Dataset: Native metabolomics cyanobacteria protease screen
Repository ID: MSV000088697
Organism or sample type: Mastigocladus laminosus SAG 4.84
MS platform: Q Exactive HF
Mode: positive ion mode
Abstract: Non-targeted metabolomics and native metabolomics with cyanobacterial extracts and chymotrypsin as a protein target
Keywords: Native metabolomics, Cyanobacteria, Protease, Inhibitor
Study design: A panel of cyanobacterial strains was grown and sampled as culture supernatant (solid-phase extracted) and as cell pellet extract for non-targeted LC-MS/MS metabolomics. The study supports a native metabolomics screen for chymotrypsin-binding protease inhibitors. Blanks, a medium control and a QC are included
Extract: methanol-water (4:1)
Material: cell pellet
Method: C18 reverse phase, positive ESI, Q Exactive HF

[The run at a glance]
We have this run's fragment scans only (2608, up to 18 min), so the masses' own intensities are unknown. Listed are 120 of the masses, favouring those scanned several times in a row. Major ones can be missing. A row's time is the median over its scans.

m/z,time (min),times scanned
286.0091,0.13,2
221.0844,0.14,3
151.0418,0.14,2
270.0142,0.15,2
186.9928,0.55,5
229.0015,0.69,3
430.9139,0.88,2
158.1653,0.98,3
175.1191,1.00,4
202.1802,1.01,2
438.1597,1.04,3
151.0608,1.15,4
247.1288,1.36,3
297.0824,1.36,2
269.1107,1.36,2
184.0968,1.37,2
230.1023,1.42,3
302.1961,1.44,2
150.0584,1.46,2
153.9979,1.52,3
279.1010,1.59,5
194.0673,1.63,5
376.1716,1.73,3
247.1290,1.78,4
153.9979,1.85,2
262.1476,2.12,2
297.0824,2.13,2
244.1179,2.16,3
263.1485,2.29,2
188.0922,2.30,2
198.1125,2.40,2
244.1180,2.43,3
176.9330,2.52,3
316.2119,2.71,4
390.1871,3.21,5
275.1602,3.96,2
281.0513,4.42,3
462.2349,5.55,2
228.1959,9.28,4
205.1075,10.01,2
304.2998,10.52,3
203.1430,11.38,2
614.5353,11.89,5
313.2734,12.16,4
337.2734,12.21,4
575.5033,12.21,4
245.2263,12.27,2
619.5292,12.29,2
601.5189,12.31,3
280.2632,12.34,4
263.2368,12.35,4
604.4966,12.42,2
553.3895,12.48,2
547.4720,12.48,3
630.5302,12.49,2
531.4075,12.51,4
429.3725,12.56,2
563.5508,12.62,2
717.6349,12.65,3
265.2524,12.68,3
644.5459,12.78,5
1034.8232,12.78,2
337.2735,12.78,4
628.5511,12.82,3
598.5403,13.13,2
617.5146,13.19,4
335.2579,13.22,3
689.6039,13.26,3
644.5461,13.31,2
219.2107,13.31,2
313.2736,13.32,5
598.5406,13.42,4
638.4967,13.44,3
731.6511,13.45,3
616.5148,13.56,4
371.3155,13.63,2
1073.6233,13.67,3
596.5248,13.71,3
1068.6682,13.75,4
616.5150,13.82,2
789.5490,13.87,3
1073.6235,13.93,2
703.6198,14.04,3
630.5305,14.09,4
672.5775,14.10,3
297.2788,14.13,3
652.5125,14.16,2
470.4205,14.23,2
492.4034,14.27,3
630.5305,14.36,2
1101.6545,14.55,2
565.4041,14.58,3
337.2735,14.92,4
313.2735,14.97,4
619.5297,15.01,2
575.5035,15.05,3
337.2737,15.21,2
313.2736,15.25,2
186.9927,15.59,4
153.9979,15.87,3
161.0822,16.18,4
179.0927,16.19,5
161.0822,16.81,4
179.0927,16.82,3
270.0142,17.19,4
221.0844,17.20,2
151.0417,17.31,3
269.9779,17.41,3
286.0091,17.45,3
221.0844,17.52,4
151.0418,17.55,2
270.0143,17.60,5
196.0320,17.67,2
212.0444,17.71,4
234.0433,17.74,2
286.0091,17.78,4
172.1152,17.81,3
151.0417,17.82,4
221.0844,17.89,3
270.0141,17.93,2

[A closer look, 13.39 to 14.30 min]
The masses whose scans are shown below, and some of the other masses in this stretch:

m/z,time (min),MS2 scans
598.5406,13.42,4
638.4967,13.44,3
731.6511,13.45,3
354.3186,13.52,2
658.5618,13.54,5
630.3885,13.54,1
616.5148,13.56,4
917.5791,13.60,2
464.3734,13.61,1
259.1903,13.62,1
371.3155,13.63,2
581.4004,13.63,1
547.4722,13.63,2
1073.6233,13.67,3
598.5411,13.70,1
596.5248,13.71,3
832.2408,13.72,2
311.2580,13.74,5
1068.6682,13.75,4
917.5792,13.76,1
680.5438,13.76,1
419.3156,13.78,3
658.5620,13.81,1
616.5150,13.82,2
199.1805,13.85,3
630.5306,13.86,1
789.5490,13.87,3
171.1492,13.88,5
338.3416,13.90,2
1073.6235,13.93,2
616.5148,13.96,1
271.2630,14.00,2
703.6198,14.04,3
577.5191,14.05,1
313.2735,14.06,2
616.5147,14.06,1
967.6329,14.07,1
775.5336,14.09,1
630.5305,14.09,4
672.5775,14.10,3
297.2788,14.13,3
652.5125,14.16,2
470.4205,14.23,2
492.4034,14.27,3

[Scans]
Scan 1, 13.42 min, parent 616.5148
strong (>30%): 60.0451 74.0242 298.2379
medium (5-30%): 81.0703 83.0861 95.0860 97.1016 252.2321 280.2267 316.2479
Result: C35H70NO7+; most likely C35H69NO7 as [M+H]+. No structure assigned. (p = 0.92).
Peak assignments:
  60.0451 C2H6NO+
  74.0242 C2H4NO2+
  81.0703 C6H9+
  83.0861 C6H11+
  95.0860 C7H11+
  97.1016 C7H13+
  252.2321 C16H30NO+
  298.2379 C17H32NO3+

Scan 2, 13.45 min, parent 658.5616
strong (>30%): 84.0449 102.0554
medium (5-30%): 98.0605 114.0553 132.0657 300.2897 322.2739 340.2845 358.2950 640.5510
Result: C38H76NO7+; most likely C38H75NO7 as [M+H]+. No structure assigned. (p = 0.98).
Peak assignments:
  84.0449 C4H6NO+
  98.0605 C5H8NO+
  102.0554 C4H8NO2+
  114.0553 C5H8NO2+
  132.0657 C5H10NO3+
  300.2897 C18H38NO2+
  322.2739 C20H36NO2+
  340.2845 C20H38NO3+
  358.2950 C20H40NO4+
  640.5510 C38H74NO6+ loss of H2O

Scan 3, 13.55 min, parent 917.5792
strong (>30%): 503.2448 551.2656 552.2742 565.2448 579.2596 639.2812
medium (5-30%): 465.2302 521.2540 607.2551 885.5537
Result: Tentative composition C56H77N4O7+. (p = 0.54).
Possible structures for C56H76N4O7 [M+H]+ (probability):
  C=Cc1c(C)c2cc3nc(c4c5nc(cc6[nH]c(cc1[nH]2)c(C)c6CC)C(C)=C5C(=O)OC4(OC)C(=O)OC)C(CCC(=O)OCC=C(C)CCCC(C)CCCC(C)CCCC(C)C)C3C 0.27
  C=Cc1c2[nH]c(c1C)C=C1N=C(C(=C(O)C(=O)OC)C3=NC(=CC4=NC(=C2)C(C)=C4CC)C(C)=C3C(=O)OC)C(CCC(=O)OCC=C(C)CCCC(C)CCCC(C)CCCC(C)C)C1C 0.04
  not listed 0.69
Peak assignments:
  465.2302 C29H29N4O2+
  521.2540 C31H37O7+
  551.2656 C33H35N4O4+
  552.2742 C33H36N4O4+•
  565.2448 C33H33N4O5+
  607.2551 C35H35N4O6+
  639.2812 C36H39N4O7+
  885.5537 C55H73N4O6+ loss of CH4O

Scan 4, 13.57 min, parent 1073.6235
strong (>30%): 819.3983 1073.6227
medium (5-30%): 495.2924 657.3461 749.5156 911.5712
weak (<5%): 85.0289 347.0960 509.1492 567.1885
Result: Mass differences fit C6H10O5 to 911.5712. Fragments with one fitting formula: 85.0289 C4H5O2+. Formula: undetermined. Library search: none.

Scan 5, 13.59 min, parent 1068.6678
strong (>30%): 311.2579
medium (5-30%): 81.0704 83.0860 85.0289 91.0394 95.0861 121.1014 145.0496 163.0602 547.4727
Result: Fragments with one fitting formula: 121.1014 C9H13+, 95.0861 C7H11+, 91.0394 C3H7O3+, 85.0289 C4H5O2+, 83.0860 C6H11+, 81.0704 C6H9+. Formula: undetermined. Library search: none.

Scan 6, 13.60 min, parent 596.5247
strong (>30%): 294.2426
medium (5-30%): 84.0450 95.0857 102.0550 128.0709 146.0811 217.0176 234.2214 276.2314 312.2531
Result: Tentative composition C36H70NO5+. (p = 0.78).
Peak assignments:
  84.0450 C4H6NO+
  95.0857 C7H11+
  102.0550 C4H8NO2+
  128.0709 C6H10NO2+
  146.0811 C6H12NO3+
  234.2214 C16H28N+
  294.2426 C18H32NO2+

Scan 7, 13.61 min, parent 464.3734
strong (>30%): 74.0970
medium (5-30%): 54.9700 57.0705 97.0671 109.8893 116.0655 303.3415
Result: The ion is C28H50NO4+. (p = 0.93).
Peak assignments:
  57.0705 C4H9+
  74.0970 C4H12N+

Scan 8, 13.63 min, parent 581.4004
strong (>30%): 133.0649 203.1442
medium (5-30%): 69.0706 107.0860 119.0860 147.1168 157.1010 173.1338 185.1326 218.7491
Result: C40H53O3+; most likely C40H52O3 as [M+H]+. No structure assigned. (p = 0.91). Class: Prenol lipids.
Possible structures for C40H52O3 [M+H]+ (probability):
  Phoenicoxanthin, CC(C=CC=C(C)C=CC1=C(C)C(=O)CCC1(C)C)=CC=CC=C(C)C=CC=C(C)C=CC1=C(C)C(=O)C(O)CC1(C)C 0.15
  not listed 0.85
Peak assignments:
  69.0706 C5H9+
  107.0860 C8H11+
  119.0860 C9H11+
  133.0649 C9H9O+
  147.1168 C11H15+
  157.1010 C12H13+
  173.1338 C13H17+
  185.1326 C14H17+
  203.1442 C14H19O+

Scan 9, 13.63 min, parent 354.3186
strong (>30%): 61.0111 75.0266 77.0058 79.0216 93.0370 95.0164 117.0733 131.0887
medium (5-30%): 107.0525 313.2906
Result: Formula: undetermined. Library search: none.

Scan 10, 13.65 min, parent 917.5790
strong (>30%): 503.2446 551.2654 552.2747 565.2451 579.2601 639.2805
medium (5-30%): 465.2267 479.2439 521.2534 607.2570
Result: Tentative composition C56H77N4O7+. (p = 0.54).
Possible structures for C56H76N4O7 [M+H]+ (probability):
  C=Cc1c(C)c2cc3nc(c4c5nc(cc6[nH]c(cc1[nH]2)c(C)c6CC)C(C)=C5C(=O)OC4(OC)C(=O)OC)C(CCC(=O)OCC=C(C)CCCC(C)CCCC(C)CCCC(C)C)C3C 0.27
  C=Cc1c2[nH]c(c1C)C=C1N=C(C(=C(O)C(=O)OC)C3=NC(=CC4=NC(=C2)C(C)=C4CC)C(C)=C3C(=O)OC)C(CCC(=O)OCC=C(C)CCCC(C)CCCC(C)CCCC(C)C)C1C 0.04
  not listed 0.69
Peak assignments:
  465.2267 C26H31N3O5+•
  479.2439 C29H35O6+
  551.2654 C33H35N4O4+
  565.2451 C33H33N4O5+
  579.2601 C34H35N4O5+
  607.2570 C35H35N4O6+

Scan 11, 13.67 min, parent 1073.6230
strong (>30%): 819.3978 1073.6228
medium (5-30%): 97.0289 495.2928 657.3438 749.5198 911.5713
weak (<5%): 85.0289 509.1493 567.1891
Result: Mass differences fit C6H10O5 to 911.5713, C12H20O10 to 749.5198. Fragments with one fitting formula: 97.0289 C5H5O2+, 85.0289 C4H5O2+. Formula: undetermined. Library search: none.

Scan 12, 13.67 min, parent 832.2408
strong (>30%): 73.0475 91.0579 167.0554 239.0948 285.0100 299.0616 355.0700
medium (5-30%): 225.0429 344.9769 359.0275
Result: Likely siloxane background ion. (p = 0.95)

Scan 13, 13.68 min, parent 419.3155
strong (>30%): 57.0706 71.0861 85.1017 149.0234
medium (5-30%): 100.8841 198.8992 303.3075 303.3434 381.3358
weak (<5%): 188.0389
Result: Ranked ion formulas (unconfirmed): C26H43O4+, score 0.84. If right, neutral C26H42O4, [M+H]+. If C26H43O4+: fragments: 149.0234 C8H5O3+, 85.1017 C6H13+, 71.0861 C5H11+, 57.0706 C4H9+. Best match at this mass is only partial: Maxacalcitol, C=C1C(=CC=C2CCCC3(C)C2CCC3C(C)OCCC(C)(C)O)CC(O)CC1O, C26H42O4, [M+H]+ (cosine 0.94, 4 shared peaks).

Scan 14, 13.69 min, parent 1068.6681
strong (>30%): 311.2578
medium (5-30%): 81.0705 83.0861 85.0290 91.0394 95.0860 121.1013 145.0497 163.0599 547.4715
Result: Fragments with one fitting formula: 121.1013 C9H13+, 95.0860 C7H11+, 91.0394 C3H7O3+, 85.0290 C4H5O2+, 83.0861 C6H11+, 81.0705 C6H9+. Formula: undetermined. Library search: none.

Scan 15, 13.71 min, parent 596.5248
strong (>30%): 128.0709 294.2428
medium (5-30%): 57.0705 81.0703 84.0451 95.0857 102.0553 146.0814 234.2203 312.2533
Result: Tentative composition C36H70NO5+. (p = 0.78).
Peak assignments:
  57.0705 C4H9+
  81.0703 C6H9+
  84.0451 C4H6NO+
  95.0857 C7H11+
  102.0553 C4H8NO2+
  128.0709 C6H10NO2+
  146.0814 C6H12NO3+
  294.2428 C18H32NO2+
  312.2533 C18H34NO3+

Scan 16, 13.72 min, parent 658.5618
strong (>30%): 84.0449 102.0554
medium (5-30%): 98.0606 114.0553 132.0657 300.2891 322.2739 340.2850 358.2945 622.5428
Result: C38H76NO7+; most likely C38H75NO7 as [M+H]+. No structure assigned. (p = 0.98).
Peak assignments:
  84.0449 C4H6NO+
  98.0606 C5H8NO+
  102.0554 C4H8NO2+
  114.0553 C5H8NO2+
  132.0657 C5H10NO3+
  340.2850 C20H38NO3+
  622.5428 C38H72NO5+ loss of 2 H2O

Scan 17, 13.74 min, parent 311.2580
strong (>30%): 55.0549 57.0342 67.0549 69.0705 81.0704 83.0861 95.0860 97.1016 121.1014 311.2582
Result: The ion is C19H35O3+. (p = 1.00). Class: Glycerolipids.
Peak assignments:
  55.0549 C4H7+
  57.0342 C3H5O+
  67.0549 C5H7+
  69.0705 C5H9+
  81.0704 C6H9+
  83.0861 C6H11+
  95.0860 C7H11+
  97.1016 C7H13+
  121.1014 C9H13+
  311.2582 precursor

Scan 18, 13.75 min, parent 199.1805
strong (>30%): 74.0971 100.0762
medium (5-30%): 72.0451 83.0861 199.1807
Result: C11H23N2O+; most likely C11H22N2O as [M+H]+. No structure assigned. (p = 0.96). Class: Organic carbonic acids and derivatives.
Possible structures for C11H22N2O [M+H]+ (probability):
  3-cyclohexyl-1,1-diethylurea, CCN(CC)C(=O)NC1CCCCC1 0.20
  not listed 0.80
Peak assignments:
  72.0451 C3H6NO+
  74.0971 C4H12N+
  83.0861 C6H11+
  100.0762 C5H10NO+ loss of C6H13N
  199.1807 precursor

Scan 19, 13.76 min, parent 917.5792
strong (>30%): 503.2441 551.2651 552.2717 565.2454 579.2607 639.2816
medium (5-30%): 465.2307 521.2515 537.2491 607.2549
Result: Tentative composition C56H77N4O7+. (p = 0.54).
Possible structures for C56H76N4O7 [M+H]+ (probability):
  C=Cc1c(C)c2cc3nc(c4c5nc(cc6[nH]c(cc1[nH]2)c(C)c6CC)C(C)=C5C(=O)OC4(OC)C(=O)OC)C(CCC(=O)OCC=C(C)CCCC(C)CCCC(C)CCCC(C)C)C3C 0.27
  C=Cc1c2[nH]c(c1C)C=C1N=C(C(=C(O)C(=O)OC)C3=NC(=CC4=NC(=C2)C(C)=C4CC)C(C)=C3C(=O)OC)C(CCC(=O)OCC=C(C)CCCC(C)CCCC(C)CCCC(C)C)C1C 0.04
  not listed 0.69
Peak assignments:
  465.2307 C29H29N4O2+
  537.2491 C29H35N3O7+•
  551.2651 C33H35N4O4+
  552.2717 C30H38N3O7+
  565.2454 C33H33N4O5+
  579.2607 C34H35N4O5+
  607.2549 C35H35N4O6+
  639.2816 C36H39N4O7+

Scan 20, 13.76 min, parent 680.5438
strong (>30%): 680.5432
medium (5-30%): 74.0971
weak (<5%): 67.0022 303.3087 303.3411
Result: C38H75NNaO7+; most likely C38H75NO7 as [M+Na]+. No structure assigned. This ion alone may not settle the call. (p = 0.92).
Peak assignments:
  74.0971 C4H12N+
  680.5432 precursor

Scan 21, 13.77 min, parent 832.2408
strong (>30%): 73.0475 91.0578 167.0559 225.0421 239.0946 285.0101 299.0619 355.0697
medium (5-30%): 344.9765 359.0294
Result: Likely siloxane background ion. (p = 0.95)

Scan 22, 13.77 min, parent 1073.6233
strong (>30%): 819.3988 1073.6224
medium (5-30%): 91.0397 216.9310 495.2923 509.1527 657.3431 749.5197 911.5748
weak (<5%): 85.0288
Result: Mass differences fit C6H10O5 to 911.5748, C12H20O10 to 749.5197. Fragments with one fitting formula: 91.0397 C3H7O3+, 85.0288 C4H5O2+. Formula: undetermined. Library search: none.

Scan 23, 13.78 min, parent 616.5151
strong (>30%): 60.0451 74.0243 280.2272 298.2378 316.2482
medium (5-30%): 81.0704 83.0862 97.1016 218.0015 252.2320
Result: C35H70NO7+; most likely C35H69NO7 as [M+H]+. No structure assigned. (p = 0.92).
Peak assignments:
  60.0451 C2H6NO+
  74.0243 C2H4NO2+
  81.0704 C6H9+
  83.0862 C6H11+
  97.1016 C7H13+
  252.2320 C16H30NO+
  280.2272 C17H30NO2+
  298.2378 C17H32NO3+
  316.2482 C17H34NO4+

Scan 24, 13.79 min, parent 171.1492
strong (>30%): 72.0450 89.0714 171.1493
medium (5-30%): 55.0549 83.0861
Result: C9H19N2O+; most likely C9H18N2O as [M+H]+. No structure assigned. (p = 0.90).
Possible structures for C9H18N2O [M+H]+ (probability):
  3-Cyclohexyl-1,1-dimethylurea, CN(C)C(=O)NC1CCCCC1 0.28
  not listed 0.72
Peak assignments:
  55.0549 C4H7+
  72.0450 C3H6NO+ loss of C6H13N
  83.0861 C6H11+ loss of C3H8N2O
  89.0714 C3H9N2O+ loss of C6H10
  171.1493 precursor

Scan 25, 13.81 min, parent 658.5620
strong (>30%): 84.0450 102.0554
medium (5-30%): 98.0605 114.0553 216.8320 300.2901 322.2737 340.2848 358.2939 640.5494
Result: C38H76NO7+; most likely C38H75NO7 as [M+H]+. No structure assigned. (p = 0.98).
Peak assignments:
  84.0450 C4H6NO+
  98.0605 C5H8NO+
  102.0554 C4H8NO2+
  114.0553 C5H8NO2+
  300.2901 C18H38NO2+
  340.2848 C20H38NO3+

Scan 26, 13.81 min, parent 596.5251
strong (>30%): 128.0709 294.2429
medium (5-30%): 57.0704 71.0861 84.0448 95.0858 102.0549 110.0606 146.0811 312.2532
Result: Tentative composition C36H70NO5+. (p = 0.78).
Peak assignments:
  57.0704 C4H9+
  71.0861 C5H11+
  84.0448 C4H6NO+
  95.0858 C7H11+
  102.0549 C4H8NO2+
  110.0606 C6H8NO+
  128.0709 C6H10NO2+
  146.0811 C6H12NO3+
  294.2429 C18H32NO2+
  312.2532 C18H34NO3+

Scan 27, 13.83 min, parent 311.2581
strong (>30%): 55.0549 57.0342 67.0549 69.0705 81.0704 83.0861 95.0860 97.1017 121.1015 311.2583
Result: The ion is C19H35O3+. (p = 1.00). Class: Glycerolipids.
Peak assignments:
  55.0549 C4H7+
  57.0342 C3H5O+
  67.0549 C5H7+
  69.0705 C5H9+
  81.0704 C6H9+
  83.0861 C6H11+
  95.0860 C7H11+
  97.1017 C7H13+
  121.1015 C9H13+
  311.2583 precursor

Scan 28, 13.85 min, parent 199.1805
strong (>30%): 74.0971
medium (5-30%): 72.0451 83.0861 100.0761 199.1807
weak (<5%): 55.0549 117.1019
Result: C11H23N2O+; most likely C11H22N2O as [M+H]+. No structure assigned. (p = 0.96). Class: Organic carbonic acids and derivatives.
Possible structures for C11H22N2O [M+H]+ (probability):
  3-cyclohexyl-1,1-diethylurea, CCN(CC)C(=O)NC1CCCCC1 0.20
  not listed 0.80
Peak assignments:
  72.0451 C3H6NO+
  74.0971 C4H12N+
  83.0861 C6H11+
  100.0761 C5H10NO+ loss of C6H13N
  199.1807 precursor

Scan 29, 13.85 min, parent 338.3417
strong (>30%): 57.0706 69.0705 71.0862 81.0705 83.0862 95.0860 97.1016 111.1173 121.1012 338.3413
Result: [M+H]+ of FA 22:1 amide, C22H43NO; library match, given at the level the spectrum supports. Belongs to fatty acid amide.
Peak assignments:
  57.0706 C4H9+
  69.0705 C5H9+
  71.0862 C5H11+
  81.0705 C6H9+
  83.0862 C6H11+
  95.0860 C7H11+
  97.1016 C7H13+
  111.1173 C8H15+
  121.1012 C9H13+
  338.3413 precursor

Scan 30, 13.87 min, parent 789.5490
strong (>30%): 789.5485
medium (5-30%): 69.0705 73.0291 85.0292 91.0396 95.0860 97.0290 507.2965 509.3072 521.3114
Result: Fragments with one fitting formula: 97.0290 C5H5O2+, 95.0860 C7H11+, 91.0396 C3H7O3+, 85.0292 C4H5O2+, 73.0291 C3H5O2+, 69.0705 C5H9+. Formula: undetermined. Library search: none.

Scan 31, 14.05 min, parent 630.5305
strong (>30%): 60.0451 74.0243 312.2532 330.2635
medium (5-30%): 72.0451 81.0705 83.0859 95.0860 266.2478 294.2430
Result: C36H72NO7+; most likely C36H71NO7 as [M+H]+. No structure assigned. (p = 0.94).
Peak assignments:
  60.0451 C2H6NO+
  72.0451 C3H6NO+
  74.0243 C2H4NO2+
  81.0705 C6H9+
  83.0859 C6H11+
  95.0860 C7H11+
  266.2478 C17H32NO+
  294.2430 C18H32NO2+

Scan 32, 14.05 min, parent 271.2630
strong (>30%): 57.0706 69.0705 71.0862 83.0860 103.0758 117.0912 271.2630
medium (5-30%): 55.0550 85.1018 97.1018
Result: C17H35O2+; most likely C17H34O2 as [M+H]+. No structure assigned. (p = 0.99). Class: Fatty Acyls.
Possible structures for C17H34O2 [M+H]+ (probability):
  Methyl hexadecanoate, CCCCCCCCCCCCCCCC(=O)OC 0.38
  not listed 0.62
Peak assignments:
  55.0550 C4H7+
  57.0706 C4H9+
  69.0705 C5H9+
  71.0862 C5H11+
  83.0860 C6H11+
  85.1018 C6H13+
  97.1018 C7H13+
  103.0758 C5H11O2+
  117.0912 C6H13O2+
  271.2630 precursor

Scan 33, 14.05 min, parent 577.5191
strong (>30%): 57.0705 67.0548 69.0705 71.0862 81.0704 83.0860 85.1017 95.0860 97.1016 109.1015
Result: The ion is C37H69O4+. (p = 1.00). Class: Glycerolipids.
Peak assignments:
  57.0705 C4H9+
  67.0548 C5H7+
  69.0705 C5H9+
  71.0862 C5H11+
  81.0704 C6H9+
  83.0860 C6H11+
  85.1017 C6H13+
  95.0860 C7H11+
  97.1016 C7H13+
  109.1015 C8H13+

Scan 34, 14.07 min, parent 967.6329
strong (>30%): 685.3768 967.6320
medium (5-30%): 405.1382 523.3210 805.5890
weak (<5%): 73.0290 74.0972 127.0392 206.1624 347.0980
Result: Fragments with one fitting formula: 127.0392 C6H7O3+, 74.0972 C4H12N+, 73.0290 C3H5O2+. Formula: undetermined. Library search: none.

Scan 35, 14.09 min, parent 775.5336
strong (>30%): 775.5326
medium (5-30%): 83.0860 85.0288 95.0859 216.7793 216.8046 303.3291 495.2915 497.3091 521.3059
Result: Fragments with one fitting formula: 95.0859 C7H11+, 85.0288 C4H5O2+, 83.0860 C6H11+. Formula: undetermined. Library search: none.

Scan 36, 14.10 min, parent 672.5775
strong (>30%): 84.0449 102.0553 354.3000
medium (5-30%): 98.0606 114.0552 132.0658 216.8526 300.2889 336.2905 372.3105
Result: C39H78NO7+; most likely C39H77NO7 as [M+H]+. No structure assigned. (p = 0.80).
Peak assignments:
  84.0449 C4H6NO+
  98.0606 C5H8NO+
  102.0553 C4H8NO2+
  114.0552 C5H8NO2+
  132.0658 C5H10NO3+
  336.2905 C21H38NO2+

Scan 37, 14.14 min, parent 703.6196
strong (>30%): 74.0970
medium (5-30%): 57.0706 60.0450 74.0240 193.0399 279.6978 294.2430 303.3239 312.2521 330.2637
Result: Fragments with one fitting formula: 74.0970 C4H12N+, 74.0240 C2H4NO2+, 60.0450 C2H6NO+. Ranked ion formulas (unconfirmed): C40H83N2O7+, score 0.28. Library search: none.

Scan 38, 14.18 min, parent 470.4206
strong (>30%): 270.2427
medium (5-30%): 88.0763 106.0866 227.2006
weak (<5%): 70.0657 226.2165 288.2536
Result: The ion is C28H56NO4+. (p = 1.00). Class: Fatty Acyls.
Peak assignments:
  88.0763 C4H10NO+
  106.0866 C4H12NO2+
  227.2006 C14H27O2+
  270.2427 C16H32NO2+
  288.2536 C16H34NO3+

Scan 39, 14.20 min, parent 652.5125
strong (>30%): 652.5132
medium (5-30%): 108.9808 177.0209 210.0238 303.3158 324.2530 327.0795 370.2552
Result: Appears at about the same time as scan 31, and together they fit one molecule, C36H71NO7, as [M+H]+ there and [M+Na]+ here. That would make the ion C36H71NNaO7+.

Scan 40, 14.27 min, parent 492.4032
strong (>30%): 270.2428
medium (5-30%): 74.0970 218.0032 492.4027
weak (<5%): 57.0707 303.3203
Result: C28H55NNaO4+; most likely C28H55NO4 as [M+Na]+. No structure assigned. This ion alone may not settle the call. (p = 0.92).
Peak assignments:
  74.0970 C4H12N+
  270.2428 C16H32NO2+
  492.4027 precursor

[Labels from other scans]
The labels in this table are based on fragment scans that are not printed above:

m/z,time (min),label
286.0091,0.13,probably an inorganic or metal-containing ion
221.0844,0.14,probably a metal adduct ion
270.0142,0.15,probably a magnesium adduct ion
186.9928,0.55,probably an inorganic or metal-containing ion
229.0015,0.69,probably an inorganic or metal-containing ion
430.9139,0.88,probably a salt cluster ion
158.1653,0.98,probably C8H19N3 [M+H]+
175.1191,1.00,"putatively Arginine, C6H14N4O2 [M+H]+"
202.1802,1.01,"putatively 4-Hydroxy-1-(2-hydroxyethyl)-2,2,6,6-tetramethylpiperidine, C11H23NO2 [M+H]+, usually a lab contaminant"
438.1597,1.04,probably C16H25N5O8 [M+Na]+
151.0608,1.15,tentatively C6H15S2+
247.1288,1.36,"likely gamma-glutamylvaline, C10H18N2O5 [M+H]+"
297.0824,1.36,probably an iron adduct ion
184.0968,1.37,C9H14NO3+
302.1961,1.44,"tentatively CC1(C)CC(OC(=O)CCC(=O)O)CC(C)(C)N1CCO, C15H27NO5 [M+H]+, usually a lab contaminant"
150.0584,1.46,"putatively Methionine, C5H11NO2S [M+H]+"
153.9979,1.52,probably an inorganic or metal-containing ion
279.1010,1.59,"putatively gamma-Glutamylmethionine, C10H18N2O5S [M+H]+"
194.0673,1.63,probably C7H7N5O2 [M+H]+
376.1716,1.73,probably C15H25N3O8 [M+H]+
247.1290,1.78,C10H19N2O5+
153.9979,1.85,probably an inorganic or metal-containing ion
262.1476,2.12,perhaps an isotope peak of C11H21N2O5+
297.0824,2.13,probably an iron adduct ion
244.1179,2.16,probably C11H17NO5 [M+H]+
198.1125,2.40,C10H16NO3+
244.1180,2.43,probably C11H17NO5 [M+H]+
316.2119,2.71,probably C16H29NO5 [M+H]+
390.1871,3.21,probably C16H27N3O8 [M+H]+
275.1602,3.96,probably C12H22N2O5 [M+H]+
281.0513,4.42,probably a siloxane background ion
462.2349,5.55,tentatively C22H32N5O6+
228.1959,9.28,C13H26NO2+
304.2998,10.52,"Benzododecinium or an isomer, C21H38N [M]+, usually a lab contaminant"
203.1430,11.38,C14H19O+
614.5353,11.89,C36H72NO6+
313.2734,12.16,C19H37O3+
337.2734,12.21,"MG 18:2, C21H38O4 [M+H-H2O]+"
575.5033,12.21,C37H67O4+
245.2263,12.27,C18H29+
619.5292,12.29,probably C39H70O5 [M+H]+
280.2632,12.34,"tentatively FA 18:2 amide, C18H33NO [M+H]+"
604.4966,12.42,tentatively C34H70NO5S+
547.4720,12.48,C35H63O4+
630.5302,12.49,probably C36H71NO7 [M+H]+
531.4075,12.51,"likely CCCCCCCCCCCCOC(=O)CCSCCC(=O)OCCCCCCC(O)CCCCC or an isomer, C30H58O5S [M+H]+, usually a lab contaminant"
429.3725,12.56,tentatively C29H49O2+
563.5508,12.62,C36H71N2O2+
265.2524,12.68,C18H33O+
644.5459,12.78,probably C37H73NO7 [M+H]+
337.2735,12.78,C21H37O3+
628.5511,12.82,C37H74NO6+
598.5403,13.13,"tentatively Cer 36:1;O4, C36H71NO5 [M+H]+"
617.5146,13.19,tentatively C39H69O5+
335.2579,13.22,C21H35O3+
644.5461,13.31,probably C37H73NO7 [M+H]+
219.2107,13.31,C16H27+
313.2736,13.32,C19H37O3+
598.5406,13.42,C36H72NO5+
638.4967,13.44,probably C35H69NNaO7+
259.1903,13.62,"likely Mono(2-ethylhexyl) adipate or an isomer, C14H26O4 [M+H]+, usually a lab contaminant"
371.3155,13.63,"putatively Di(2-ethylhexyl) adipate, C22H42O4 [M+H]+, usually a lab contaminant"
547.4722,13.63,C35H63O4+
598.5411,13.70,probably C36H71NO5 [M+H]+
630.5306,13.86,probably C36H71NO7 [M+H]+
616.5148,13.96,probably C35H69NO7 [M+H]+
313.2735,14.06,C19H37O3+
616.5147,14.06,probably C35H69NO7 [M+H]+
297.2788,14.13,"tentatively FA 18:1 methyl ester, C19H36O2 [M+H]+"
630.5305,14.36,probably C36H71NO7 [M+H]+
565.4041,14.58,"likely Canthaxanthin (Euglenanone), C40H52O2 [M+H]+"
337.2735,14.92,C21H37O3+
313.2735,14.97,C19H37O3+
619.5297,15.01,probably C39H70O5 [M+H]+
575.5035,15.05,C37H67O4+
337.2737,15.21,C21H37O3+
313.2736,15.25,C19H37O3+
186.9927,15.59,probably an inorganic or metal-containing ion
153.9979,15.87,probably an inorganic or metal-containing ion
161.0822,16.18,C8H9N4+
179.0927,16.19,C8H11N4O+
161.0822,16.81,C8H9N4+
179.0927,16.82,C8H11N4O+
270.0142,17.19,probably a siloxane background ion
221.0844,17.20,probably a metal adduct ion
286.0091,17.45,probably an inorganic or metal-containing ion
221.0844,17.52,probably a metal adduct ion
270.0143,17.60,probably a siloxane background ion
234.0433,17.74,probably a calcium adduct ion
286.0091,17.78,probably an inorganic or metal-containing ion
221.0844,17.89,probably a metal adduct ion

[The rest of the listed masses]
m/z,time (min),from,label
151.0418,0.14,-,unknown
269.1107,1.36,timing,probably [M+Na]+ of the molecule that gives 247.1288 (likely gamma-glutamylvaline)
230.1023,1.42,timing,probably [M+H-NH3]+ of the molecule that gives 247.1288 (likely gamma-glutamylvaline)
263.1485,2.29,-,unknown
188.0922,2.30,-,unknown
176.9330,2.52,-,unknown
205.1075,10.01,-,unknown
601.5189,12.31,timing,probably [M+H-H2O]+ of the molecule that gives 619.5292 (C39H70O5)
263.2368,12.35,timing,probably [M+H-NH3]+ of the molecule that gives 280.2632 (tentatively FA 18:2 amide)
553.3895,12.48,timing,"probably [M+Na]+ of the molecule that gives 531.4075 (likely CCCCCCCCCCCCOC(=O)CCSCCC(=O)OCCCCCCC(O)CCCCC or an isomer), usually a lab contaminant"
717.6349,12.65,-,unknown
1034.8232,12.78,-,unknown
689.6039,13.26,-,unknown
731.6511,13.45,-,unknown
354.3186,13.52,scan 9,unknown
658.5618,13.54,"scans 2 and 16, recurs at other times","probably C38H75NO7 [M+H]+ (perhaps background, or a peak's tail)"
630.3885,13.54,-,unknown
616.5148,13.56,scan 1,probably C35H69NO7 [M+H]+
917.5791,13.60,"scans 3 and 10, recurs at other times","tentatively C56H77N4O7+ (perhaps background, or a peak's tail)"
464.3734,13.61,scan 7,C28H50NO4+
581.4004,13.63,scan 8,probably C40H52O3 [M+H]+
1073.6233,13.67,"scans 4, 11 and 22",unknown
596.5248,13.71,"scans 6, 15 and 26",tentatively C36H70NO5+
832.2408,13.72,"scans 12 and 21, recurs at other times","probably a siloxane background ion (perhaps background, or a peak's tail)"
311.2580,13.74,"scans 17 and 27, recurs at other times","C19H35O3+ (perhaps background, or a peak's tail)"
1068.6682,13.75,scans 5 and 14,unknown
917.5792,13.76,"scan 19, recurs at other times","tentatively C56H77N4O7+ (perhaps background, or a peak's tail)"
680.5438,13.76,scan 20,probably C38H75NO7 [M+Na]+
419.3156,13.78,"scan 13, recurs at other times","unknown (perhaps background, or a peak's tail)"
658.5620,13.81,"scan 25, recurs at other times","probably C38H75NO7 [M+H]+ (perhaps background, or a peak's tail)"
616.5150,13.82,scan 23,probably C35H69NO7 [M+H]+
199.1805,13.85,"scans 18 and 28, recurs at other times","probably C11H22N2O [M+H]+ (perhaps background, or a peak's tail)"
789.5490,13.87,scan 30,unknown
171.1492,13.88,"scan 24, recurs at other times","probably C9H18N2O [M+H]+ (perhaps background, or a peak's tail)"
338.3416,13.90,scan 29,"putatively FA 22:1 amide, C22H43NO [M+H]+, usually a lab contaminant"
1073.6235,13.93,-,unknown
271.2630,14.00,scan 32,probably C17H34O2 [M+H]+
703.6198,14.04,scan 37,unknown
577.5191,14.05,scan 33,C37H69O4+
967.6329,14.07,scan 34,unknown
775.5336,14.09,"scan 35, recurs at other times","unknown (perhaps background, or a peak's tail)"
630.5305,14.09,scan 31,probably C36H71NO7 [M+H]+
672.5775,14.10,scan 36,probably C39H77NO7 [M+H]+
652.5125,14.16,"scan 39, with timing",probably [M+Na]+ of the molecule that gives 630.5305 (C36H71NO7)
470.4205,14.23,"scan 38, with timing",probably [M+H]+ of the molecule that gives 492.4034 (C28H55NO4)
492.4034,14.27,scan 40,probably C28H55NO4 [M+Na]+
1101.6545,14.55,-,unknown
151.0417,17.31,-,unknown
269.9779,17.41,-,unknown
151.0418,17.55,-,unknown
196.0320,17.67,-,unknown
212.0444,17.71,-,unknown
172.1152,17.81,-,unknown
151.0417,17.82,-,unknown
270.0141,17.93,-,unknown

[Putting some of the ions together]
- At 1.36 min, 3 masses probably come from one molecule, likely gamma-glutamylvaline (C10H18N2O5): 247.1288 [M+H]+, 269.1107 [M+Na]+ and 230.1023 [M+H-NH3]+.
- At 12.29 min, 2 masses probably come from one molecule, C39H70O5: 619.5292 [M+H]+ and 601.5189 [M+H-H2O]+.
- At 12.34 min, 2 masses probably come from one molecule, tentatively FA 18:2 amide (C18H33NO): 280.2632 [M+H]+ and 263.2368 [M+H-NH3]+.
- At 12.51 min, 2 masses probably come from one molecule, likely CCCCCCCCCCCCOC(=O)CCSCCC(=O)OCCCCCCC(O)CCCCC or an isomer (C30H58O5S), usually a lab contaminant: 531.4075 [M+H]+ and 553.3895 [M+Na]+.
- At 14.09 min, 2 masses probably come from one molecule, C36H71NO7: 630.5305 [M+H]+ and 652.5125 [M+Na]+.
- At 14.27 min, 2 masses probably come from one molecule, C28H55NO4: 492.4034 [M+Na]+ and 470.4205 [M+H]+.